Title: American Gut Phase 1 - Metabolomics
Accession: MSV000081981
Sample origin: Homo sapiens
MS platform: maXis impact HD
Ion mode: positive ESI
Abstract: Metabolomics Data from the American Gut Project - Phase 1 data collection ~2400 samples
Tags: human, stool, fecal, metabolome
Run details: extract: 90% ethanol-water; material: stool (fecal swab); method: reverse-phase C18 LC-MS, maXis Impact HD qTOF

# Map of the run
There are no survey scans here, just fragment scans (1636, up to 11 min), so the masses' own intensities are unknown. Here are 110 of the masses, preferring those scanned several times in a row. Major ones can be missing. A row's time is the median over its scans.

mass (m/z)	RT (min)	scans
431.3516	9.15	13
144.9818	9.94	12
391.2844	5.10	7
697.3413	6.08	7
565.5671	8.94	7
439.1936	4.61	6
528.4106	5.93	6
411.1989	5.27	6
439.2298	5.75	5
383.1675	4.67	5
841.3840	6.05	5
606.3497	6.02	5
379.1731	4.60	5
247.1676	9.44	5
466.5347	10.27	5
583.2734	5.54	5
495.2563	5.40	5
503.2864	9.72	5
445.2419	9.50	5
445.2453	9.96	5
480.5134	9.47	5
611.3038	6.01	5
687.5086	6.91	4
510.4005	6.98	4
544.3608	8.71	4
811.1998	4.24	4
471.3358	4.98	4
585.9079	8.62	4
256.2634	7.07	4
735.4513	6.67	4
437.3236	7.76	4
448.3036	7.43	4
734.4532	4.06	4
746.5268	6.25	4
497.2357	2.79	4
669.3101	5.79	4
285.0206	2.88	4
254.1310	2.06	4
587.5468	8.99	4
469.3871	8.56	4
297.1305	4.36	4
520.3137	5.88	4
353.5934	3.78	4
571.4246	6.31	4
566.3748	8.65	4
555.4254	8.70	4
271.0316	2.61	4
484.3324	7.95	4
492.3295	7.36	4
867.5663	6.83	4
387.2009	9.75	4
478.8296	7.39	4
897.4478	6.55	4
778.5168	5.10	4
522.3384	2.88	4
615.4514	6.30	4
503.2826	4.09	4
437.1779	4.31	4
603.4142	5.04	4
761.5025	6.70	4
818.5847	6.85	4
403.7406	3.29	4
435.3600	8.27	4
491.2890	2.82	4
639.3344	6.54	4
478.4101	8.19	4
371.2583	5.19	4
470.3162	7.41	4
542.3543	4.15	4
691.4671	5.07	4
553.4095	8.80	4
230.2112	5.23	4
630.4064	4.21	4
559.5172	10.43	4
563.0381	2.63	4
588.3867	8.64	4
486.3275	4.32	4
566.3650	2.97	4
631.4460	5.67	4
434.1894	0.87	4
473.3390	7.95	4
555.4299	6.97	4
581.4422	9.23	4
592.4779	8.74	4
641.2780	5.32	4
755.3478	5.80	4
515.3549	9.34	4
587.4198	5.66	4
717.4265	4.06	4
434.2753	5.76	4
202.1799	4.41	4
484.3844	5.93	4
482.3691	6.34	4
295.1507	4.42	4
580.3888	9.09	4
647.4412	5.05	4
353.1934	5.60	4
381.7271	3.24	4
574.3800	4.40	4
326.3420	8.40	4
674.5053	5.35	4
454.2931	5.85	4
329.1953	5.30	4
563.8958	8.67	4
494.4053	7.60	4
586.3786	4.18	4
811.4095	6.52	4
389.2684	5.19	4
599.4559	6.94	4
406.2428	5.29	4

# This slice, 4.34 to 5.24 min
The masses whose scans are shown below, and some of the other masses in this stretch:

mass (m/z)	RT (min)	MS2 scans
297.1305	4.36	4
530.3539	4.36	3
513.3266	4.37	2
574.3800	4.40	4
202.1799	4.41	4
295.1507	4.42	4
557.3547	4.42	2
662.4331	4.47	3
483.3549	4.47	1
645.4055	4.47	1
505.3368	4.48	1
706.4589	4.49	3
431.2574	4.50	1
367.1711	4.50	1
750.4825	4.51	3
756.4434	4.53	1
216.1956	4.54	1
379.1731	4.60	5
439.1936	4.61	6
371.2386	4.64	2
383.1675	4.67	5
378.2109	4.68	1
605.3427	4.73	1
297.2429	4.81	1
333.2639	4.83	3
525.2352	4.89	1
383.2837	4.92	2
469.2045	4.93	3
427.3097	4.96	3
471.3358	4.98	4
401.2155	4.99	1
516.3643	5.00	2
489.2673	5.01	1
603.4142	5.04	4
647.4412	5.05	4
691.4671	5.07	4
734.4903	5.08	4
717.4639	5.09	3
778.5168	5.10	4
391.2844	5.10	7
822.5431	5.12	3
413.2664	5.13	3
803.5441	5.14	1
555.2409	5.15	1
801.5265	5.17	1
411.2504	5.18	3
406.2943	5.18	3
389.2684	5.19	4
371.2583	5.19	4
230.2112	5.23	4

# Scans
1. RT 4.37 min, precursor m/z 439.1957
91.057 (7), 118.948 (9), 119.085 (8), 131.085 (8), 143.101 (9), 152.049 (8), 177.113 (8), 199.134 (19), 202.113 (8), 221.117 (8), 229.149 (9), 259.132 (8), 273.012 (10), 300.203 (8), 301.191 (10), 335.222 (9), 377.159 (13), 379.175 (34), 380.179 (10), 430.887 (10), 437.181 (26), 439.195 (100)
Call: Tentative composition C20H32NaO9+. This scan alone may not settle the call.

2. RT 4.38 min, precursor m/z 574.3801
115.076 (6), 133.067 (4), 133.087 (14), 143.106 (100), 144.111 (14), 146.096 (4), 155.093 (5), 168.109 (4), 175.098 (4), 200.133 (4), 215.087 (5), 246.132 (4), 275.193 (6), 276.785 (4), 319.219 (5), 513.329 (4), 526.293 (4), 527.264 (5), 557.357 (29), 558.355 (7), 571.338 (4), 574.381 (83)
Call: Tentative composition C26H56NO12+. (p = 0.88).
Peaks: 115.076: C6H11O2+; 143.106: C8H15O2+; 146.096: C10H12N+; 246.132: C11H20NO5+; 513.329: C24H49O11+ (loss of C2H7NO); 574.381: precursor

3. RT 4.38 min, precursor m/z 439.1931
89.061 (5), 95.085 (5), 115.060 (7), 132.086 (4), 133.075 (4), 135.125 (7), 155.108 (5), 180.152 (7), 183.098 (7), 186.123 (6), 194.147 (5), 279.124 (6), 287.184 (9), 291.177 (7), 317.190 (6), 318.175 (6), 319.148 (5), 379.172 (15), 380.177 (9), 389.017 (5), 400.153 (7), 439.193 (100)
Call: Tentative composition C20H32NaO9+. This scan alone may not settle the call.

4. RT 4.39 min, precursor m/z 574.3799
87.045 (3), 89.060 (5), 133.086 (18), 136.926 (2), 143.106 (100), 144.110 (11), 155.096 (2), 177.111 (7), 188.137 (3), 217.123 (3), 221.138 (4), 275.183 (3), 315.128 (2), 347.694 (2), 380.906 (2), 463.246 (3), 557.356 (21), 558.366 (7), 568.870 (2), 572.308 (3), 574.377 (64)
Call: [M+NH4]+ of C26H52O12; best candidate, uncertain: CCCCCC(=O)OCCOCCOCCOCCOCCOCCOCCOCCOCCOCCO. (p = 0.68). Likely class: Fatty Acyls.
Peaks: 89.060: C4H9O2+; 143.106: C8H15O2+; 177.111: C8H17O4+; 574.377: precursor
Structure candidates for C26H52O12 [M+NH4]+, most likely first: 0.68 CCCCCC(=O)OCCOCCOCCOCCOCCOCCOCCOCCOCCOCCO; 0.04 CCC(C)(C)C(=O)OCCOCCOCCOCCOCCOCCOCCOCCOCCOCCO; 0.28 something else

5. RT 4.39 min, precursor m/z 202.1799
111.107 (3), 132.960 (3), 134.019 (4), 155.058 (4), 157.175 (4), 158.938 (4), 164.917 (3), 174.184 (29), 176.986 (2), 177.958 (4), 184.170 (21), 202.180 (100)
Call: Composition C11H24NO2+; not identified further. This scan alone may not settle the call.

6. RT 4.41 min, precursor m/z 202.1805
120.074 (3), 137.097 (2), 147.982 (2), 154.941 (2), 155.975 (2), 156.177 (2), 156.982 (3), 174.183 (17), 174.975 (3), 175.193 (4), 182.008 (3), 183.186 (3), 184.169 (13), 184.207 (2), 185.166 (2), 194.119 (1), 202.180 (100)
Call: Composition C11H24NO2+; not identified further. This scan alone may not settle the call.

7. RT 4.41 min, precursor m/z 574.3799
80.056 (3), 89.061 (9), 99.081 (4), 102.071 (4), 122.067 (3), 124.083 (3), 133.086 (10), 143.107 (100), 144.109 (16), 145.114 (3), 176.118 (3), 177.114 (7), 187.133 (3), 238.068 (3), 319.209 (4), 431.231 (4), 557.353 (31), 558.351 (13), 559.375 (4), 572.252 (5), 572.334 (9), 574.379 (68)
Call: Composition C26H56NO12+; not identified further. This scan alone may not settle the call. (p = 0.94).
Peaks: 99.081: C6H11O+; 143.107: C8H15O2+; 557.353: C26H53O12+ (loss of NH3); 574.379: precursor

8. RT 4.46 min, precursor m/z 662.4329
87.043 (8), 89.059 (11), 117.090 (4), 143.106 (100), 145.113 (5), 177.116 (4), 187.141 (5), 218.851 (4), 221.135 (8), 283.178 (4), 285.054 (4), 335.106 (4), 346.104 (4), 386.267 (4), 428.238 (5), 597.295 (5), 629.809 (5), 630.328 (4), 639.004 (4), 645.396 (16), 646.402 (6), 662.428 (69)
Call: Composition C30H64NO14+; not identified further. This scan alone may not settle the call. (p = 0.91).
Peaks: 89.059: C4H9O2+; 143.106: C8H15O2+; 646.402: C29H60NO14+ (loss of CH4); 662.428: precursor

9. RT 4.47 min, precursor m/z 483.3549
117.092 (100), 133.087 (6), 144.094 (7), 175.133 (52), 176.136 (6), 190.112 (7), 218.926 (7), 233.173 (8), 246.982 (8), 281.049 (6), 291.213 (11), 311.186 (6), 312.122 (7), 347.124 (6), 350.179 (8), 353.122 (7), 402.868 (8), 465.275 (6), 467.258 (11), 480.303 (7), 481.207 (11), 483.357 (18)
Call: Composition C24H51O9+; not identified further. This scan alone may not settle the call.

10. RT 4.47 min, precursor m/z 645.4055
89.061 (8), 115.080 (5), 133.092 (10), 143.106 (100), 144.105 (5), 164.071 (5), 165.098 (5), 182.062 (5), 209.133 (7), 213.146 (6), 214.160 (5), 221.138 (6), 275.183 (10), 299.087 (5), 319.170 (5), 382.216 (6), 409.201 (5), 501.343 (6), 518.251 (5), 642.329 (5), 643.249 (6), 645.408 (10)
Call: Composition C30H61O14+; not identified further. This scan alone may not settle the call. (p = 0.94).
Peaks: 143.106: C8H15O2+; 209.133: C16H17+; 221.138: C10H21O5+; 275.183: C14H27O5+; 319.170: C22H23O2+; 501.343: C27H49O8+; 645.408: precursor

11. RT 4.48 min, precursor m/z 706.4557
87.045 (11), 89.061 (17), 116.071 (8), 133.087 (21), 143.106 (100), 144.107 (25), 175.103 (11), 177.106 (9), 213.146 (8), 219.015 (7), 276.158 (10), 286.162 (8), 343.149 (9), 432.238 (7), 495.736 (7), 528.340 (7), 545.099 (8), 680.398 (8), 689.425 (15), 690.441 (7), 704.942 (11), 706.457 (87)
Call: Tentative composition C32H68NO15+. This scan alone may not settle the call. (p = 0.77).
Peaks: 87.045: C4H7O2+; 116.071: C5H10NO2+; 143.106: C8H15O2+; 276.158: C16H22NO3+; 528.340: C24H50NO11+ (loss of C8H18O4); 706.457: precursor

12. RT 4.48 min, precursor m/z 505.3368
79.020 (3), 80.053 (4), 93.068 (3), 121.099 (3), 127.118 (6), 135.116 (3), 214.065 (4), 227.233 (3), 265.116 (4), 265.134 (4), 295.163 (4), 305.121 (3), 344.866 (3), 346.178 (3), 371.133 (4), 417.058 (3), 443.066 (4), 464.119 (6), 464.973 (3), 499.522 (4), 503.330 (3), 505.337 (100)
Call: Tentative composition C24H50NaO9+. This ion alone may not settle the call.

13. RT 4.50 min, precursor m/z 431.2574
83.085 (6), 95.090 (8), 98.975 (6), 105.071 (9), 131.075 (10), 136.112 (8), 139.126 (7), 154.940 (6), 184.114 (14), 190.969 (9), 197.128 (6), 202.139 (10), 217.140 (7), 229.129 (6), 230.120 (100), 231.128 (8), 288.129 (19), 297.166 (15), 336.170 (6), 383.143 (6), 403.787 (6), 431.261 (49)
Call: By mass alone: 136.112 C9H14N+, 83.085 C6H11+.

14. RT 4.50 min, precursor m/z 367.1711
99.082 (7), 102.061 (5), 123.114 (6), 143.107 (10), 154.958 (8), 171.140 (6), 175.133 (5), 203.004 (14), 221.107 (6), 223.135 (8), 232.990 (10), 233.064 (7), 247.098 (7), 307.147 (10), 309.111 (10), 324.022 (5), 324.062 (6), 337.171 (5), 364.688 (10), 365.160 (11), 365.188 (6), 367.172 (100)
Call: Tentative composition C17H28NaO7+. This scan alone may not settle the call.

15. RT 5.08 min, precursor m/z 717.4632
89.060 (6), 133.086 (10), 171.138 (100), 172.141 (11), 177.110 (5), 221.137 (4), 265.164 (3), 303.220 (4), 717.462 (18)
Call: Likely CCCCCCCC(=O)OCCOCCOCCOCCOCCOCCOCCOCCOCCOCCOCCOCCOCCO (C34H68O15, [M+H]+). (p = 0.75). Likely class: Fatty Acyls.
Peaks: 89.060: C4H9O2+ (*CCOCCO); 171.138: C10H19O2+ (*CCOC(=O)CCCCCCC); 717.462: precursor
Structure candidates for C34H68O15 [M+H]+, most likely first: 0.75 CCCCCCCC(=O)OCCOCCOCCOCCOCCOCCOCCOCCOCCOCCOCCOCCOCCO; 0.25 something else

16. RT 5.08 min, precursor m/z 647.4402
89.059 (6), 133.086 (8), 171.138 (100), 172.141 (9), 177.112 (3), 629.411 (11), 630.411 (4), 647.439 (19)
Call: By mass alone: 89.059 C4H9O2+. Formula candidates: C40H59N2O5+ 0.38; C35H59N4O7+ 0.16.

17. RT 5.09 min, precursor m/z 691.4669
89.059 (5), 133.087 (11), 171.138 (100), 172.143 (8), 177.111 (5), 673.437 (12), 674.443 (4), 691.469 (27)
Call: [M+NH4]+ of C32H64O14; best candidate, uncertain: CCCCCCCC(=O)OCCOCCOCCOCCOCCOCCOCCOCCOCCOCCOCCOCCO. The selected precursor is its M+1 isotope peak. (p = 0.55)

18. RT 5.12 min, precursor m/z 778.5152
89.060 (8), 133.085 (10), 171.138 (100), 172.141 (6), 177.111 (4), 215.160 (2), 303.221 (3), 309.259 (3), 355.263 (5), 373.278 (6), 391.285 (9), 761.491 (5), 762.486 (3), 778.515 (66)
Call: Likely CCCCCCCC(=O)OCCOCCOCCOCCOCCOCCOCCOCCOCCOCCOCCOCCOCCOCCO (C36H72O16, [M+NH4]+). (p = 0.71).
Peaks: 89.060: C4H9O2+ (*CCOCCO); 171.138: C10H19O2+ (*CCOC(=O)CCCCCCC); 177.111: C8H17O4+ (*CCOCCOCCOCCO); 355.263: C24H35O2+; 391.285: C24H39O4+; 761.491: C36H73O16+ (loss of NH3); 778.515: precursor
Structure candidates for C36H72O16 [M+NH4]+, most likely first: 0.71 CCCCCCCC(=O)OCCOCCOCCOCCOCCOCCOCCOCCOCCOCCOCCOCCOCCOCCO; 0.04 CCCCC(CC)C(=O)OCCOCCOCCOCCOCCOCCOCCOCCOCCOCCOCCOCCOCCOCCO; 0.25 something else

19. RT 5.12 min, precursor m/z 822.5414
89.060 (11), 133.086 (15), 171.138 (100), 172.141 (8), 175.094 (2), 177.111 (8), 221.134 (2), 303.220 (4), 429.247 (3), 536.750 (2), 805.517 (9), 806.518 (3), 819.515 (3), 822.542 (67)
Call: Likely CCCCCCCC(=O)OCCOCCOCCOCCOCCOCCOCCOCCOCCOCCOCCOCCOCCOCCOCCO (C38H76O17, [M+NH4]+). (p = 0.72). Likely class: Fatty Acyls.
Peaks: 89.060: C4H9O2+ (*CCOCCO); 171.138: C10H19O2+ (*CCOC(=O)CCCCCCC); 177.111: C8H17O4+ (*CCOCCOCCOCCO); 805.517: C38H77O17+ (loss of NH3); 822.542: precursor
Structure candidates for C38H76O17 [M+NH4]+, most likely first: 0.72 CCCCCCCC(=O)OCCOCCOCCOCCOCCOCCOCCOCCOCCOCCOCCOCCOCCOCCOCCO; 0.04 CCCCC(CC)C(=O)OCCOCCOCCOCCOCCOCCOCCOCCOCCOCCOCCOCCOCCOCCOCCO; 0.24 something else

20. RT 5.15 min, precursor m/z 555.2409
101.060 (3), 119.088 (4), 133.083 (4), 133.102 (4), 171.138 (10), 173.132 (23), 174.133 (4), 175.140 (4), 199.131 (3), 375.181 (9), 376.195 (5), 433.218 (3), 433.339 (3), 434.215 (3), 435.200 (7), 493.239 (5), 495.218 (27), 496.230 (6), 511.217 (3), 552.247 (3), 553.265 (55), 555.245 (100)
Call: Mass differences fit C2H4O2 to 495.218. By mass alone: 173.132 C13H17+, 101.060 C5H9O2+.

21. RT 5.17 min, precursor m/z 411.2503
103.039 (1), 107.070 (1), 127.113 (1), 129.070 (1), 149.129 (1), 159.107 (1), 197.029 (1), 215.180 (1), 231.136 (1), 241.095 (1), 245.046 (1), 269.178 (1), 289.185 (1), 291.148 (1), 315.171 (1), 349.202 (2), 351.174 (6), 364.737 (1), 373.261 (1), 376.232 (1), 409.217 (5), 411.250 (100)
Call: Tentative composition C24H36NaO4+. This scan alone may not settle the call.

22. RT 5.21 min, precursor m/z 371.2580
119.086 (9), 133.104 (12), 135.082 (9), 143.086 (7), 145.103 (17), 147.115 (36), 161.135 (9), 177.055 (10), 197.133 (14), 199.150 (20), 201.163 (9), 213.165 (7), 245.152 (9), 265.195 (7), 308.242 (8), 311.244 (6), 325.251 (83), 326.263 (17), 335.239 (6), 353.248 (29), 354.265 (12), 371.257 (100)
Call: Composition C24H35O3+; not identified further. This scan alone may not settle the call. (p = 0.97).
Peaks: 119.086: C9H11+; 143.086: C11H11+; 177.055: C10H9O3+ (loss of C14H26); 197.133: C15H17+ (loss of C9H18O3); 201.163: C15H21+ (loss of C9H14O3); 265.195: C20H25+ (loss of C4H10O3); 325.251: C23H33O+ (loss of CH2O2); 353.248: C24H33O2+ (loss of H2O); 371.257: precursor

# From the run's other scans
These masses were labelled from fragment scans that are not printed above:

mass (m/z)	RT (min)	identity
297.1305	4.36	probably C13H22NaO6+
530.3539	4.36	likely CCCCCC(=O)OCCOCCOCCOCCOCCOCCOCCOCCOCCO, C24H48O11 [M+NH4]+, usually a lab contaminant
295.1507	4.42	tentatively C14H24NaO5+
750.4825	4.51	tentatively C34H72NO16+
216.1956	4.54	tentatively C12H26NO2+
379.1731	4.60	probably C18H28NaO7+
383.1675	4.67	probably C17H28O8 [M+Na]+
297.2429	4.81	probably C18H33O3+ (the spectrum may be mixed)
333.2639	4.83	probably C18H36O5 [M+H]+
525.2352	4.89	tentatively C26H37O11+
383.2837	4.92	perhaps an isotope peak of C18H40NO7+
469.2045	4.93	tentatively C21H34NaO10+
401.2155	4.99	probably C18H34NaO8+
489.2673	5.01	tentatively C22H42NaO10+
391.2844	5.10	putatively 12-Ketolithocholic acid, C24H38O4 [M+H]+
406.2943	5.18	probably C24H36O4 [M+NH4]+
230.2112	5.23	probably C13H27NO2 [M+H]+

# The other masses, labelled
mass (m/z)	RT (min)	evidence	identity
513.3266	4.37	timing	probably [M+H]+ of the molecule that gives 530.3539 (likely CCCCCC(=O)OCCOCCOCCOCCOCCOCCOCCOCCOCCO), usually a lab contaminant
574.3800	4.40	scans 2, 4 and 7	tentatively CCCCCC(=O)OCCOCCOCCOCCOCCOCCOCCOCCOCCOCCO, C26H52O12 [M+NH4]+, usually a lab contaminant
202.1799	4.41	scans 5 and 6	probably C11H24NO2+
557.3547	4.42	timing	probably [M+H]+ of the molecule that gives 574.3800 (tentatively CCCCCC(=O)OCCOCCOCCOCCOCCOCCOCCOCCOCCOCCO), usually a lab contaminant
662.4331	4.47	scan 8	probably C30H64NO14+
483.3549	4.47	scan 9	probably C24H51O9+
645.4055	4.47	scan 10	probably C30H61O14+
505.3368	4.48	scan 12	tentatively C24H50NaO9+
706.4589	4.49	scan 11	tentatively C32H68NO15+
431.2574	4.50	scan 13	unknown
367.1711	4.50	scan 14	tentatively C17H28NaO7+
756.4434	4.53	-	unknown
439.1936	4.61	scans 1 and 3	tentatively C20H32NaO9+
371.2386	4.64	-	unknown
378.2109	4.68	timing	probably [M+NH4]+ of the molecule that gives 383.1675 (C17H28O8)
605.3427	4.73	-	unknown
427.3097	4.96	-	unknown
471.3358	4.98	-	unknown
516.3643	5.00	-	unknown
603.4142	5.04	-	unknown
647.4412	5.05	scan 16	unknown
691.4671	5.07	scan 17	perhaps an isotope peak of C32H68NO14+
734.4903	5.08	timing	probably [M+NH4]+ of the molecule that gives 717.4639 (C34H68O15), usually a lab contaminant
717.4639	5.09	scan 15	likely CCCCCCCC(=O)OCCOCCOCCOCCOCCOCCOCCOCCOCCOCCOCCOCCOCCO, C34H68O15 [M+H]+, usually a lab contaminant
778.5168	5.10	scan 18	likely CCCCCCCC(=O)OCCOCCOCCOCCOCCOCCOCCOCCOCCOCCOCCOCCOCCOCCO, C36H72O16 [M+NH4]+, usually a lab contaminant
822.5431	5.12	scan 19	likely CCCCCCCC(=O)OCCOCCOCCOCCOCCOCCOCCOCCOCCOCCOCCOCCOCCOCCOCCO, C38H76O17 [M+NH4]+, usually a lab contaminant
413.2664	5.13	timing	probably [M+Na]+ of the molecule that gives 391.2844 (putatively 12-Ketolithocholic acid)
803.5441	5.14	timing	probably [2M+Na]+ of the molecule that gives 391.2844 (putatively 12-Ketolithocholic acid)
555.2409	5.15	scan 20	unknown
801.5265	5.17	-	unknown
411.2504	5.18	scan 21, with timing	probably [M+Na]+ of the molecule that gives 406.2943 (C24H36O4)
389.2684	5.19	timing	probably [M+H]+ of the molecule that gives 406.2943 (C24H36O4)
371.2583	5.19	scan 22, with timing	probably [M+H-H2O]+ of the molecule that gives 406.2943 (C24H36O4)

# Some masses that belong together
- At 4.36 min, 2 masses probably come from one molecule, likely CCCCCC(=O)OCCOCCOCCOCCOCCOCCOCCOCCOCCO (C24H48O11), usually a lab contaminant: 530.3539 [M+NH4]+ and 513.3266 [M+H]+.
- At 4.40 min, 2 masses probably come from one molecule, tentatively CCCCCC(=O)OCCOCCOCCOCCOCCOCCOCCOCCOCCOCCO (C26H52O12), usually a lab contaminant: 574.3800 [M+NH4]+ and 557.3547 [M+H]+.
- At 4.67 min, 2 masses probably come from one molecule, C17H28O8: 383.1675 [M+Na]+ and 378.2109 [M+NH4]+.
- At 5.09 min, 2 masses probably come from one molecule, likely CCCCCCCC(=O)OCCOCCOCCOCCOCCOCCOCCOCCOCCOCCOCCOCCOCCO (C34H68O15), usually a lab contaminant: 717.4639 [M+H]+ and 734.4903 [M+NH4]+.
- At 5.10 min, 3 masses probably come from one molecule, putatively 12-Ketolithocholic acid (C24H38O4): 391.2844 [M+H]+, 413.2664 [M+Na]+ and 803.5441 [2M+Na]+.
- At 5.18 min, 4 masses probably come from one molecule, C24H36O4: 406.2943 [M+NH4]+, 389.2684 [M+H]+, 411.2504 [M+Na]+ and 371.2583 [M+H-H2O]+.